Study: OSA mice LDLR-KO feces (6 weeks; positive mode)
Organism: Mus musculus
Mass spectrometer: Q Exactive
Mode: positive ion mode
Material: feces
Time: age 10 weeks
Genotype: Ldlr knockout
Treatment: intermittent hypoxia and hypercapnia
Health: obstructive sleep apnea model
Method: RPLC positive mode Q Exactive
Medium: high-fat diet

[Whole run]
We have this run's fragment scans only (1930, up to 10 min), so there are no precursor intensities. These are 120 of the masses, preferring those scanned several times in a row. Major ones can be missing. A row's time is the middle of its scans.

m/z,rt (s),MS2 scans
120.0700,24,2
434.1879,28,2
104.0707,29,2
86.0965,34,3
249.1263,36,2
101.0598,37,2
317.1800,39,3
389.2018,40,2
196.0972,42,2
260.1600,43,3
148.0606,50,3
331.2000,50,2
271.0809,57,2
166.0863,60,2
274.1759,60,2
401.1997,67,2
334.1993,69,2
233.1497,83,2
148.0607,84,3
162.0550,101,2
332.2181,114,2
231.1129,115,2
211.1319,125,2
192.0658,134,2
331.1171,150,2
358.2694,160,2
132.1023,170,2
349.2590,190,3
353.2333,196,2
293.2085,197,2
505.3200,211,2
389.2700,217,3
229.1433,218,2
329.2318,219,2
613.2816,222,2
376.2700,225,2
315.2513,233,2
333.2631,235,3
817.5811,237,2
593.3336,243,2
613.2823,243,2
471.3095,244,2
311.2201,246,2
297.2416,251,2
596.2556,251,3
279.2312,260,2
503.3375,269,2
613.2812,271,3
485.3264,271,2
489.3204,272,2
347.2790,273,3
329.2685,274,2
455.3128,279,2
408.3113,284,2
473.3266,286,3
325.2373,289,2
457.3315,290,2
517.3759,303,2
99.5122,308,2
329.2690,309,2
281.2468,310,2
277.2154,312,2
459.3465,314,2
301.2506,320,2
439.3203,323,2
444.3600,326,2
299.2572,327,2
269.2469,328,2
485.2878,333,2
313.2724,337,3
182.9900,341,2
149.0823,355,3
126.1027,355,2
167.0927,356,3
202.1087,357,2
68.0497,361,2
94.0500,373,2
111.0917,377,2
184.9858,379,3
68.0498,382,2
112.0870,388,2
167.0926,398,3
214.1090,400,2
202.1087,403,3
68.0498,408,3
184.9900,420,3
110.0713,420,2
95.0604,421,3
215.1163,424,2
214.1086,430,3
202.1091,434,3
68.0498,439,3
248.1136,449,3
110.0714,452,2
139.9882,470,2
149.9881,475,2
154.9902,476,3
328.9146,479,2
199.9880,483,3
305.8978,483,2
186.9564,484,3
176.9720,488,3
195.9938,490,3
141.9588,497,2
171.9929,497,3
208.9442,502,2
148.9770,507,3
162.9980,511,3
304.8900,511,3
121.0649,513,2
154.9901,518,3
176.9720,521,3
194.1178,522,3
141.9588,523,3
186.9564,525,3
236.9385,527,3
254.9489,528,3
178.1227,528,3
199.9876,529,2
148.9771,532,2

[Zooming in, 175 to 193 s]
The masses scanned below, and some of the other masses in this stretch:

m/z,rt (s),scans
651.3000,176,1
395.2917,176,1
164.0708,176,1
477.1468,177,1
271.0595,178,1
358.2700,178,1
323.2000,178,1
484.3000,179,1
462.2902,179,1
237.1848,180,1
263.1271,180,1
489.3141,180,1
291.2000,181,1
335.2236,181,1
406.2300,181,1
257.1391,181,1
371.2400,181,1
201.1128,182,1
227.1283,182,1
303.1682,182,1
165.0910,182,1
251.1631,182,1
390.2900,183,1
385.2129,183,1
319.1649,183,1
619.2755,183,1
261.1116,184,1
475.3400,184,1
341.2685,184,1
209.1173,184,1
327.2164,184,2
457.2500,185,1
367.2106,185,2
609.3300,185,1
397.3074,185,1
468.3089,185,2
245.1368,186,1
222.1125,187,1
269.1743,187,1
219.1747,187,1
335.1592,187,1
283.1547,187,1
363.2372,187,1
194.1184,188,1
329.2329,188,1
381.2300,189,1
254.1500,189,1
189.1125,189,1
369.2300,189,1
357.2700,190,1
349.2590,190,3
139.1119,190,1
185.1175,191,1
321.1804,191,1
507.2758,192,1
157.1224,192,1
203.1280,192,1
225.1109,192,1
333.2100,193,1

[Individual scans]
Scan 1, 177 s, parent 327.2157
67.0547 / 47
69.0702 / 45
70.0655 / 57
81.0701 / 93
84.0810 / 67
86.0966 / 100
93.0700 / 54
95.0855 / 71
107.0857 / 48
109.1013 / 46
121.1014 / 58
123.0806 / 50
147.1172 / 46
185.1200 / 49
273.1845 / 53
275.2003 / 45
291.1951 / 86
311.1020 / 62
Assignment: Neutral losses: 2 H2O to 291.1951, 3 H2O to 273.1845. Low-mass fragments fit 147.1172 C11H15+, 109.1013 C8H13+, 107.0857 C8H11+, 95.0855 C7H11+, 93.0700 C7H9+, 86.0966 C5H12N+, 84.0810 C5H10N+, 81.0701 C6H9+, 70.0655 C4H8N+, 69.0702 C5H9+, 67.0547 C5H7+. Commonly read as 86.0966 (leucine or isoleucine immonium), 84.0810 (lysine or pipecolate immonium), 70.0655 (proline immonium), though other structures fit. Formula: undetermined. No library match.

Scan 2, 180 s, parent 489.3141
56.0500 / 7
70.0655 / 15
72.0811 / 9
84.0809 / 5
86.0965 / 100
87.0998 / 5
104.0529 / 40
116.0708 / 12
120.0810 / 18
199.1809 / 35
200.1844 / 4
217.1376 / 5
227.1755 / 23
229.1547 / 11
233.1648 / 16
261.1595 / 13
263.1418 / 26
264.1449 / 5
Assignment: Ion formula probably C23H45N4O5S+.
Annotated peaks:
  261.1595: C15H21N2O2+
  233.1648: C14H21N2O+
  229.1547: C11H21N2O3+
  227.1755: C12H23N2O2+
  217.1376: C10H21N2OS+
  199.1809: C11H23N2O+
  120.0810: C8H10N+
  116.0708: C5H10NO2+
  104.0529: C4H10NS+
  86.0965: C5H12N+
  84.0809: C5H10N+
  72.0811: C4H10N+
  70.0655: C4H8N+
  56.0500: C3H6N+

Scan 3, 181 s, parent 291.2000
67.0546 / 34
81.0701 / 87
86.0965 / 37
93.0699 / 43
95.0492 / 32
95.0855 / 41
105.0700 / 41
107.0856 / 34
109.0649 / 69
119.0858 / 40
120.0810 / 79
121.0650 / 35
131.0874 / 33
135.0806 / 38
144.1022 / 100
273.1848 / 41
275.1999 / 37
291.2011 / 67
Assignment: Low-mass fragments fit 86.0965 C5H12N+, 81.0701 C6H9+, 67.0546 C5H7+. Commonly read as 86.0965 (leucine or isoleucine immonium), though other structures fit. Formula: undetermined. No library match.

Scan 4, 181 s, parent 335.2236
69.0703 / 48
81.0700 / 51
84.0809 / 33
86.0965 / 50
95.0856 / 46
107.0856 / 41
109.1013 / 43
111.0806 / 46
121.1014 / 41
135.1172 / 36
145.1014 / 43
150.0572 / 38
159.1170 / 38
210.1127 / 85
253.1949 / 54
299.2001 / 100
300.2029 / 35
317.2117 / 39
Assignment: Neutral losses: H2O to 317.2117. Low-mass fragments fit 159.1170 C12H15+, 145.1014 C11H13+, 135.1172 C10H15+, 109.1013 C8H13+, 107.0856 C8H11+, 95.0856 C7H11+, 86.0965 C5H12N+, 84.0809 C5H10N+, 81.0700 C6H9+, 69.0703 C5H9+. Commonly read as 86.0965 (leucine or isoleucine immonium), 84.0809 (lysine or pipecolate immonium), though other structures fit. Formula: undetermined. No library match.

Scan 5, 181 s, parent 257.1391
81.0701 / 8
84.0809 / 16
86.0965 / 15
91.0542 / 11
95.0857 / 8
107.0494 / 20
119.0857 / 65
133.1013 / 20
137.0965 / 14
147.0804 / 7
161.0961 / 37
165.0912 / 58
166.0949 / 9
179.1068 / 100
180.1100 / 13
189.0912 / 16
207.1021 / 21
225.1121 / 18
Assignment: Neutral losses: CH4O to 225.1121. Low-mass fragments fit 133.1013 C10H13+, 119.0857 C9H11+, 95.0857 C7H11+, 91.0542 C7H7+, 86.0965 C5H12N+, 84.0809 C5H10N+, 81.0701 C6H9+. Commonly read as 84.0809 (lysine or pipecolate immonium), though other structures fit. Formula: undetermined. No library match.

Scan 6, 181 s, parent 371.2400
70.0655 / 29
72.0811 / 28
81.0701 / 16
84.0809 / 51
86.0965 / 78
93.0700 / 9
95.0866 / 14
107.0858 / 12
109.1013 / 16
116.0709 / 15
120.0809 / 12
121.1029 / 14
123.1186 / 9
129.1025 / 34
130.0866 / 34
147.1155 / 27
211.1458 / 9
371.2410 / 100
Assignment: Low-mass fragments fit 120.0809 C8H10N+, 116.0709 C5H10NO2+, 109.1013 C8H13+, 107.0858 C8H11+, 95.0866 C7H11+, 93.0700 C7H9+, 86.0965 C5H12N+, 84.0809 C5H10N+, 81.0701 C6H9+, 72.0811 C4H10N+, 70.0655 C4H8N+. Commonly read as 120.0809 (phenylalanine immonium), 86.0965 (leucine or isoleucine immonium), 84.0809 (lysine or pipecolate immonium), though other structures fit. Formula: undetermined. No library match.

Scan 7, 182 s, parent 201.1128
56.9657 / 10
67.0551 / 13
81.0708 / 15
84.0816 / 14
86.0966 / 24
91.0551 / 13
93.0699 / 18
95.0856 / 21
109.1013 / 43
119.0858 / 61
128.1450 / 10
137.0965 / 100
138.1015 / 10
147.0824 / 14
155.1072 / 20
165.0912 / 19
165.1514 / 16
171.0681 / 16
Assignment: Neutral losses: 2 H2O to 165.0912, CH2O2 to 155.1072, 3 H2O to 147.0824, CH2O2 + H2O to 137.0965. Low-mass fragments fit 109.1013 C8H13+, 95.0856 C7H11+, 93.0699 C7H9+, 84.0816 C5H10N+, 81.0708 C6H9+, 67.0551 C5H7+. Formula: undetermined. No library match.

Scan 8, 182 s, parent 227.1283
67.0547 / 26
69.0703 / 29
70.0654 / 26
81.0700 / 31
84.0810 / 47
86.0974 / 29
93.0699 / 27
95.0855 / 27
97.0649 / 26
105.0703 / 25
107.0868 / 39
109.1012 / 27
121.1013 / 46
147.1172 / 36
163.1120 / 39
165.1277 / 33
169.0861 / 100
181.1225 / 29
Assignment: Neutral losses: CH2O2 to 181.1225, CH2O2 + H2O to 163.1120, C5H8O4 to 95.0855, C6H10O4 to 81.0700. Low-mass fragments fit 147.1172 C11H15+, 109.1012 C8H13+, 107.0868 C8H11+, 105.0703 C8H9+, 95.0855 C7H11+, 93.0699 C7H9+, 86.0974 C5H12N+, 84.0810 C5H10N+, 81.0700 C6H9+, 70.0654 C4H8N+, 69.0703 C5H9+, 67.0547 C5H7+. Commonly read as 86.0974 (leucine or isoleucine immonium), 84.0810 (lysine or pipecolate immonium), 70.0654 (proline immonium), though other structures fit. Formula: undetermined. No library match.

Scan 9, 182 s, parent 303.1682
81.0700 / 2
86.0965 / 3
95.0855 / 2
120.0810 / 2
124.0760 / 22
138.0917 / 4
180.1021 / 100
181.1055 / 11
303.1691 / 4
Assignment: Ion formula probably C17H23N2O3+.
Annotated peaks:
  303.1691: C17H23N2O3+ precursor
  180.1021: C10H14NO2+
  124.0760: C7H10NO+

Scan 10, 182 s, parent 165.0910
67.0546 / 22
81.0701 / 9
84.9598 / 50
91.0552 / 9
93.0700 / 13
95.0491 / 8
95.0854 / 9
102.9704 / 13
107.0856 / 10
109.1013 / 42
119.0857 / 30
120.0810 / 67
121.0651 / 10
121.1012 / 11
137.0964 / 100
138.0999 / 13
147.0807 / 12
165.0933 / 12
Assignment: Neutral losses: H2O to 147.0807, CO to 137.0964, CH2O2 to 119.0857. Low-mass fragments fit 120.0810 C8H10N+, 119.0857 C9H11+, 109.1013 C8H13+, 107.0856 C8H11+, 95.0854 C7H11+, 93.0700 C7H9+, 91.0552 C7H7+, 81.0701 C6H9+, 67.0546 C5H7+. Commonly read as 120.0810 (phenylalanine immonium), though other structures fit. Formula: undetermined. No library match.

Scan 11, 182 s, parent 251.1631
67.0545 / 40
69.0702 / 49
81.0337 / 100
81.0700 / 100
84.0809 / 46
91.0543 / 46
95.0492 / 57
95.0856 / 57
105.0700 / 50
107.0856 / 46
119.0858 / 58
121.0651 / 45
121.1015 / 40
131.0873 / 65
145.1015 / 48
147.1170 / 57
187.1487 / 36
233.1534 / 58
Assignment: Neutral losses: H2O to 233.1534, CH2O2 + H2O to 187.1487. Low-mass fragments fit 147.1170 C11H15+, 145.1015 C11H13+, 119.0858 C9H11+, 107.0856 C8H11+, 105.0700 C8H9+, 95.0856 C7H11+, 91.0543 C7H7+, 84.0809 C5H10N+, 81.0700 C6H9+, 69.0702 C5H9+, 67.0545 C5H7+. Commonly read as 91.0543 (benzyl or tropylium), 84.0809 (lysine or pipecolate immonium), though other structures fit. Formula: undetermined. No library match.

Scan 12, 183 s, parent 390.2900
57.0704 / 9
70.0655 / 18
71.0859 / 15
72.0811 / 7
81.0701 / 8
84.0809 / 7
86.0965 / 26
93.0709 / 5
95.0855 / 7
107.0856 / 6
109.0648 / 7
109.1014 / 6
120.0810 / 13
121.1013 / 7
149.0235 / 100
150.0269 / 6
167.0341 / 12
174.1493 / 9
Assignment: Low-mass fragments fit 120.0810 C8H10N+, 109.1014 C8H13+, 107.0856 C8H11+, 95.0855 C7H11+, 86.0965 C5H12N+, 84.0809 C5H10N+, 81.0701 C6H9+, 72.0811 C4H10N+, 71.0859 C5H11+, 70.0655 C4H8N+, 57.0704 C4H9+. Commonly read as 86.0965 (leucine or isoleucine immonium), 70.0655 (proline immonium), though other structures fit. Formula: undetermined. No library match.

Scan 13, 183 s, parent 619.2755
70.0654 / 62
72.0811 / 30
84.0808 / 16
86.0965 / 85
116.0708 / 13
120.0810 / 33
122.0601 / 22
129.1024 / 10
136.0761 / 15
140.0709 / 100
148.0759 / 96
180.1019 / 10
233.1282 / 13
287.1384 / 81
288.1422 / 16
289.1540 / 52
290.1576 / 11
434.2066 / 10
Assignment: Ion C33H39N4O8+, likely [M+H]+ of C33H38N4O8; structure open. Likely class: Tetrapyrroles and derivatives.
Candidates for C33H38N4O8 [M+H]+, with the chance of each:
  C=CC1=C(C)C(Cc2[nH]c(C3c4[nH]c(CC5NC(=O)C(C)=C5CCO)c(C)c4C(=O)C3C(=O)O)c(CCC(=O)O)c2C)NC1=O (in silico) (0.19)
  none of these (0.81)
Annotated peaks:
  434.2066: C25H28N3O4+
  289.1540: C16H21N2O3+
  287.1384: C16H19N2O3+
  233.1282: C13H17N2O2+
  180.1019: C10H14NO2+
  148.0759: C9H10NO+
  140.0709: C7H10NO2+
  136.0761: C8H10NO+
  129.1024: C6H13N2O+
  122.0601: C7H8NO+
  120.0810: C8H10N+
  116.0708: C5H10NO2+
  86.0965: C5H12N+
  84.0808: C5H10N+
  72.0811: C4H10N+
  70.0654: C4H8N+

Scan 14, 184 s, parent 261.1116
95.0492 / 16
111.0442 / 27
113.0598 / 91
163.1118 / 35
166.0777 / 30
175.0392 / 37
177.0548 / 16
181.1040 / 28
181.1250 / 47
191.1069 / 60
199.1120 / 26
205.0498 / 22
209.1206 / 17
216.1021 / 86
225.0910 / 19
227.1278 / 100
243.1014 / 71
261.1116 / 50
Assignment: Neutral losses: H2O to 243.1014, 2 H2O to 225.0910, C4H8 to 205.0498. Formula: undetermined. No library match.

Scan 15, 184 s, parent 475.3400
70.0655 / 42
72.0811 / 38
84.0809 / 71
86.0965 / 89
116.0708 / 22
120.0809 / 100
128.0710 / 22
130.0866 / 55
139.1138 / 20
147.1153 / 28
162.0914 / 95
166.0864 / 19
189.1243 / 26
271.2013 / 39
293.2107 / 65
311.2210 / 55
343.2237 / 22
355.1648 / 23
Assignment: Low-mass fragments fit 120.0809 C8H10N+, 116.0708 C5H10NO2+, 86.0965 C5H12N+, 84.0809 C5H10N+, 72.0811 C4H10N+, 70.0655 C4H8N+. Commonly read as 120.0809 (phenylalanine immonium), 86.0965 (leucine or isoleucine immonium), 84.0809 (lysine or pipecolate immonium), though other structures fit. Formula: undetermined. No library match.

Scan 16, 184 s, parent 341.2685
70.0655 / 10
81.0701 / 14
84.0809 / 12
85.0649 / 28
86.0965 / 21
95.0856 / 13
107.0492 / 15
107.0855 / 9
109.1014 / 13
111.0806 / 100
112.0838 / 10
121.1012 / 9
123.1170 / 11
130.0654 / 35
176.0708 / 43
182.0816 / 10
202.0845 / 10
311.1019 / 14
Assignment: Low-mass fragments fit 130.0654 C9H8N+, 123.1170 C9H15+, 109.1014 C8H13+, 107.0855 C8H11+, 95.0856 C7H11+, 86.0965 C5H12N+, 84.0809 C5H10N+, 81.0701 C6H9+, 70.0655 C4H8N+. Commonly read as 130.0654 (indole methylene), 86.0965 (leucine or isoleucine immonium), though other structures fit. Formula: undetermined. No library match.

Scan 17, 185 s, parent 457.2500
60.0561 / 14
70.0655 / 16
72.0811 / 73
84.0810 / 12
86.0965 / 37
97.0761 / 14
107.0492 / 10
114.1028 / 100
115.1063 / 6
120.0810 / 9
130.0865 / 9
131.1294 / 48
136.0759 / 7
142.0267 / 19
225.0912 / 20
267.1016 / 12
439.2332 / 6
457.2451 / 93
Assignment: Low-mass fragments fit 131.1294 C5H15N4+, 120.0810 C8H10N+, 97.0761 C5H9N2+, 86.0965 C5H12N+, 84.0810 C5H10N+, 72.0811 C4H10N+, 70.0655 C4H8N+. Commonly read as 86.0965 (leucine or isoleucine immonium), 70.0655 (proline immonium), though other structures fit. Formula: undetermined. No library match.

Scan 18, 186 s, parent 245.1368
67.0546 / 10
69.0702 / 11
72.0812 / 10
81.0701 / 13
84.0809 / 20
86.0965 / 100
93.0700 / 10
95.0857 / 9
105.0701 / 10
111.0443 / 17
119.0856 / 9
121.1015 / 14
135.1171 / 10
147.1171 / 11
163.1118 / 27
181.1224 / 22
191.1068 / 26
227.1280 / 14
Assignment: Neutral losses: 3 H2O to 191.1068, CH2O2 + H2O to 181.1224. Low-mass fragments fit 147.1171 C11H15+, 135.1171 C10H15+, 119.0856 C9H11+, 105.0701 C8H9+, 95.0857 C7H11+, 93.0700 C7H9+, 86.0965 C5H12N+, 84.0809 C5H10N+, 81.0701 C6H9+, 72.0812 C4H10N+, 69.0702 C5H9+, 67.0546 C5H7+. Commonly read as 86.0965 (leucine or isoleucine immonium), 84.0809 (lysine or pipecolate immonium), though other structures fit. Formula: undetermined. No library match.

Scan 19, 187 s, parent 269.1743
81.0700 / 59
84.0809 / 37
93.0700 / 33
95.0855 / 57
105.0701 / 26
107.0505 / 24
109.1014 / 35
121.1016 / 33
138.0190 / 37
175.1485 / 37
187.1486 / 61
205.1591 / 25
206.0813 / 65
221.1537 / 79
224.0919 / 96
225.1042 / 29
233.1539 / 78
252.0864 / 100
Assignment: Neutral losses: 2 H2O to 233.1539, CH2O2 + H2O to 205.1591. Low-mass fragments fit 109.1014 C8H13+, 107.0505 C7H7O+, 105.0701 C8H9+, 95.0855 C7H11+, 93.0700 C7H9+, 84.0809 C5H10N+, 81.0700 C6H9+. Commonly read as 84.0809 (lysine or pipecolate immonium), though other structures fit. Formula: undetermined. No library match.

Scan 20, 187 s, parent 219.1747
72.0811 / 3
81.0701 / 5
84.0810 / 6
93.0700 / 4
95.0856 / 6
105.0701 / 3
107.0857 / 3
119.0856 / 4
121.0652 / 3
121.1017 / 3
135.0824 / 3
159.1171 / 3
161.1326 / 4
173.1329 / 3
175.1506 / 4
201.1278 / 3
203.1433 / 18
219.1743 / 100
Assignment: Neutral losses: C2H6O to 173.1329. Low-mass fragments fit 173.1329 C13H17+, 161.1326 C12H17+, 159.1171 C12H15+, 119.0856 C9H11+, 107.0857 C8H11+, 105.0701 C8H9+, 95.0856 C7H11+, 93.0700 C7H9+, 81.0701 C6H9+. Formula: undetermined. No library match.

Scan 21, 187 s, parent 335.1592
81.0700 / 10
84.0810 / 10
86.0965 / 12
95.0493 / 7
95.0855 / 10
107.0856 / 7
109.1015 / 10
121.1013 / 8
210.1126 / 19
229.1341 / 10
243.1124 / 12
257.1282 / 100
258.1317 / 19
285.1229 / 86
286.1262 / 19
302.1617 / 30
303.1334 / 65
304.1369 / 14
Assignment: Ion formula probably C17H23N2O5+.
Annotated peaks:
  303.1334: C16H19N2O4+
  285.1229: C16H17N2O3+
  257.1282: C15H17N2O2+
  243.1124: C14H15N2O2+
  229.1341: C14H17N2O+
  210.1126: C11H16NO3+
  109.1015: C8H13+
  107.0856: C8H11+
  95.0855: C7H11+
  95.0493: C6H7O+
  86.0965: C5H12N+
  84.0810: C5H10N+
  81.0700: C6H9+

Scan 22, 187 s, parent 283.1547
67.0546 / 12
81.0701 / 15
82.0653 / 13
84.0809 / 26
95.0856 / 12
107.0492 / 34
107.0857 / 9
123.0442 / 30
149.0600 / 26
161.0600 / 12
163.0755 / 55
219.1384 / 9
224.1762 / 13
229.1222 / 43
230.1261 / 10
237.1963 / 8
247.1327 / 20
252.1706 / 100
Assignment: Neutral losses: 2 H2O to 247.1327, 3 H2O to 229.1222. Low-mass fragments fit 107.0857 C8H11+, 95.0856 C7H11+, 84.0809 C5H10N+, 82.0653 C5H8N+, 81.0701 C6H9+, 67.0546 C5H7+. Commonly read as 84.0809 (lysine or pipecolate immonium), though other structures fit. Formula: undetermined. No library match.

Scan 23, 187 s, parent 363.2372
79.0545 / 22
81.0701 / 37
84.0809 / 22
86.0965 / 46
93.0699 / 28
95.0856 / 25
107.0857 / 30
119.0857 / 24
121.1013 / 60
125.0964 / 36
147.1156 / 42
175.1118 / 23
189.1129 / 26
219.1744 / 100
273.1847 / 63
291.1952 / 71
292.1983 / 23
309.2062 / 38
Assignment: Neutral losses: 3 H2O to 309.2062. Low-mass fragments fit 119.0857 C9H11+, 107.0857 C8H11+, 95.0856 C7H11+, 93.0699 C7H9+, 86.0965 C5H12N+, 84.0809 C5H10N+, 81.0701 C6H9+, 79.0545 C6H7+. Commonly read as 86.0965 (leucine or isoleucine immonium), 84.0809 (lysine or pipecolate immonium), though other structures fit. Formula: undetermined. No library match.

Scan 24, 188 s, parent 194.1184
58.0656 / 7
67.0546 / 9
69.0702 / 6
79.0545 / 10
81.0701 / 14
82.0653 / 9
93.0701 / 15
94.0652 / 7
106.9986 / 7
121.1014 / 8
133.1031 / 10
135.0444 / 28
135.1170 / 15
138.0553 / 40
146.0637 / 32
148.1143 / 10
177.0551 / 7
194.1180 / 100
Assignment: Ion formula probably C11H16NO2+.
Annotated peaks:
  194.1180: C11H16NO2+ precursor
  138.0553: C7H8NO2+
  135.1170: C10H15+
  135.0444: C8H7O2+
  94.0652: C6H8N+
  93.0701: C7H9+
  82.0653: C5H8N+
  81.0701: C6H9+
  79.0545: C6H7+
  69.0702: C5H9+
  67.0546: C5H7+
  58.0656: C3H8N+

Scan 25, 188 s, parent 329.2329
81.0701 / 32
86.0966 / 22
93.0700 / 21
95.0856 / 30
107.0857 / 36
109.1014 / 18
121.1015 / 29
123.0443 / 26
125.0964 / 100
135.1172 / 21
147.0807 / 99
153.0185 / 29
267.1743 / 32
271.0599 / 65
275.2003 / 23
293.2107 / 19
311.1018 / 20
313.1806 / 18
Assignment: Neutral losses: 2 H2O to 293.2107, 3 H2O to 275.2003. Low-mass fragments fit 135.1172 C10H15+, 109.1014 C8H13+, 107.0857 C8H11+, 95.0856 C7H11+, 93.0700 C7H9+, 86.0966 C5H12N+, 81.0701 C6H9+. Commonly read as 86.0966 (leucine or isoleucine immonium), though other structures fit. Formula: undetermined. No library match.

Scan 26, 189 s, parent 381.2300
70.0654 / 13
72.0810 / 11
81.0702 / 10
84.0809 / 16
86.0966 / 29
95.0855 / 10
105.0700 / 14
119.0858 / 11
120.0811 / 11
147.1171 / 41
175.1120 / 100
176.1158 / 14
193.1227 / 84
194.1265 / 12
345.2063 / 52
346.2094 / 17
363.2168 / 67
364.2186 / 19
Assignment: Low-mass fragments fit 147.1171 C11H15+, 120.0811 C8H10N+, 119.0858 C9H11+, 105.0700 C8H9+, 95.0855 C7H11+, 86.0966 C5H12N+, 84.0809 C5H10N+, 81.0702 C6H9+, 72.0810 C4H10N+, 70.0654 C4H8N+. Commonly read as 86.0966 (leucine or isoleucine immonium), 84.0809 (lysine or pipecolate immonium), though other structures fit. Formula: undetermined. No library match.

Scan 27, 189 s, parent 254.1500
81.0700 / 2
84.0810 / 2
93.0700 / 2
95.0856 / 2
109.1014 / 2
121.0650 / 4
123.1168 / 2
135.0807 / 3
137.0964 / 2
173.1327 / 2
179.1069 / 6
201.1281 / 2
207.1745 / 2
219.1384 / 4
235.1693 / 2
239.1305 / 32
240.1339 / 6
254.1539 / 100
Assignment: Low-mass fragments fit 173.1327 C13H17+, 109.1014 C8H13+, 95.0856 C7H11+, 93.0700 C7H9+, 81.0700 C6H9+. Formula: undetermined. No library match.

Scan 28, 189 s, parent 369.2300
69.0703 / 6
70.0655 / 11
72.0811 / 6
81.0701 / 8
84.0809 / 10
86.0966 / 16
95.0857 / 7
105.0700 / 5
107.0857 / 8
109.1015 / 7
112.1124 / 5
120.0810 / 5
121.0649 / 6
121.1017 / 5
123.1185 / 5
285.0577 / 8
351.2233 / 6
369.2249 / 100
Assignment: Low-mass fragments fit 120.0810 C8H10N+, 112.1124 C7H14N+, 109.1015 C8H13+, 107.0857 C8H11+, 105.0700 C8H9+, 95.0857 C7H11+, 86.0966 C5H12N+, 84.0809 C5H10N+, 81.0701 C6H9+, 72.0811 C4H10N+, 70.0655 C4H8N+, 69.0703 C5H9+. Commonly read as 120.0810 (phenylalanine immonium), 86.0966 (leucine or isoleucine immonium), 84.0809 (lysine or pipecolate immonium), though other structures fit. Candidate ion formulas, none certain: C19H34N2O3P+, score 0.13. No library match.

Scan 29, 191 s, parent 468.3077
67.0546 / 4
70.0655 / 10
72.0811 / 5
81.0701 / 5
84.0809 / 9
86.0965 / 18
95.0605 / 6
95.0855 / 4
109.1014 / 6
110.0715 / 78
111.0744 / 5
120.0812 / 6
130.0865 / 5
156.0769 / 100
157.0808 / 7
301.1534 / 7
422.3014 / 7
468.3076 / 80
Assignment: Ion C24H42N3O6+, likely [M+H]+ of C24H41N3O6; structure open. A better scan would help confirm this.
Annotated peaks:
  468.3076: C24H42N3O6+ precursor
  422.3014: C23H40N3O4+
  156.0769: C6H10N3O2+
  130.0865: C6H12NO2+
  120.0812: C8H10N+
  110.0715: C5H8N3+
  109.1014: C8H13+
  95.0605: C5H7N2+
  86.0965: C5H12N+
  84.0809: C5H10N+
  81.0701: C6H9+
  72.0811: C4H10N+
  70.0655: C4H8N+

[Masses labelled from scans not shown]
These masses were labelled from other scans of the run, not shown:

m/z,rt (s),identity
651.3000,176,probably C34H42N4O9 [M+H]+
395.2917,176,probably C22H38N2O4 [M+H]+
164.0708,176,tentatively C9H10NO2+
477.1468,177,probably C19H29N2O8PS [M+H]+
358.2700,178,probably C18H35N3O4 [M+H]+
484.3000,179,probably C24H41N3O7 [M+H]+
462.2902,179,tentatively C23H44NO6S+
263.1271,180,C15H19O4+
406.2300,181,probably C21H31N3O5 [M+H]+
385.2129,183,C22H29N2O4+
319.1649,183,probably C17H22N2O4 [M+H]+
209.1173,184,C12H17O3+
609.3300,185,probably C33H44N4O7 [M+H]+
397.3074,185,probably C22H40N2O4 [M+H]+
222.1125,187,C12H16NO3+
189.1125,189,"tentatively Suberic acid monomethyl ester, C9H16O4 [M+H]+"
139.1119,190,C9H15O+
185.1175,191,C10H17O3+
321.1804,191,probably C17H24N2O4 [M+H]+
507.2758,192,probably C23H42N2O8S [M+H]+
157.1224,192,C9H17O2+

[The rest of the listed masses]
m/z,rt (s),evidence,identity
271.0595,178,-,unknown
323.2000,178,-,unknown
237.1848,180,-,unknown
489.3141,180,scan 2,tentatively C23H45N4O5S+
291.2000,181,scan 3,unknown
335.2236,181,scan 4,unknown
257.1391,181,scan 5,unknown
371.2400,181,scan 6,unknown
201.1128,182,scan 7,unknown
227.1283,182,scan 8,unknown
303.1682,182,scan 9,tentatively C17H23N2O3+
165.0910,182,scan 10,unknown
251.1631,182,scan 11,unknown
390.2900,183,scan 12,unknown
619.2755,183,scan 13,probably C33H38N4O8 [M+H]+
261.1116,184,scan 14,unknown
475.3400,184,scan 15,unknown
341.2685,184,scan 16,unknown
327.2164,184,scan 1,unknown
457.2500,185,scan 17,unknown
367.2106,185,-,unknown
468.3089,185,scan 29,probably C24H41N3O6 [M+H]+
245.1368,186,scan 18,unknown
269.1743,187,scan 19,unknown
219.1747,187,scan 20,unknown
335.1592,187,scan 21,tentatively C17H23N2O5+
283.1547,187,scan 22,unknown
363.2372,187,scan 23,unknown
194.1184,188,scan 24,tentatively C11H16NO2+
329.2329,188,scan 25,unknown
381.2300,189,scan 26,unknown
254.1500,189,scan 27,unknown
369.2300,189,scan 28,unknown
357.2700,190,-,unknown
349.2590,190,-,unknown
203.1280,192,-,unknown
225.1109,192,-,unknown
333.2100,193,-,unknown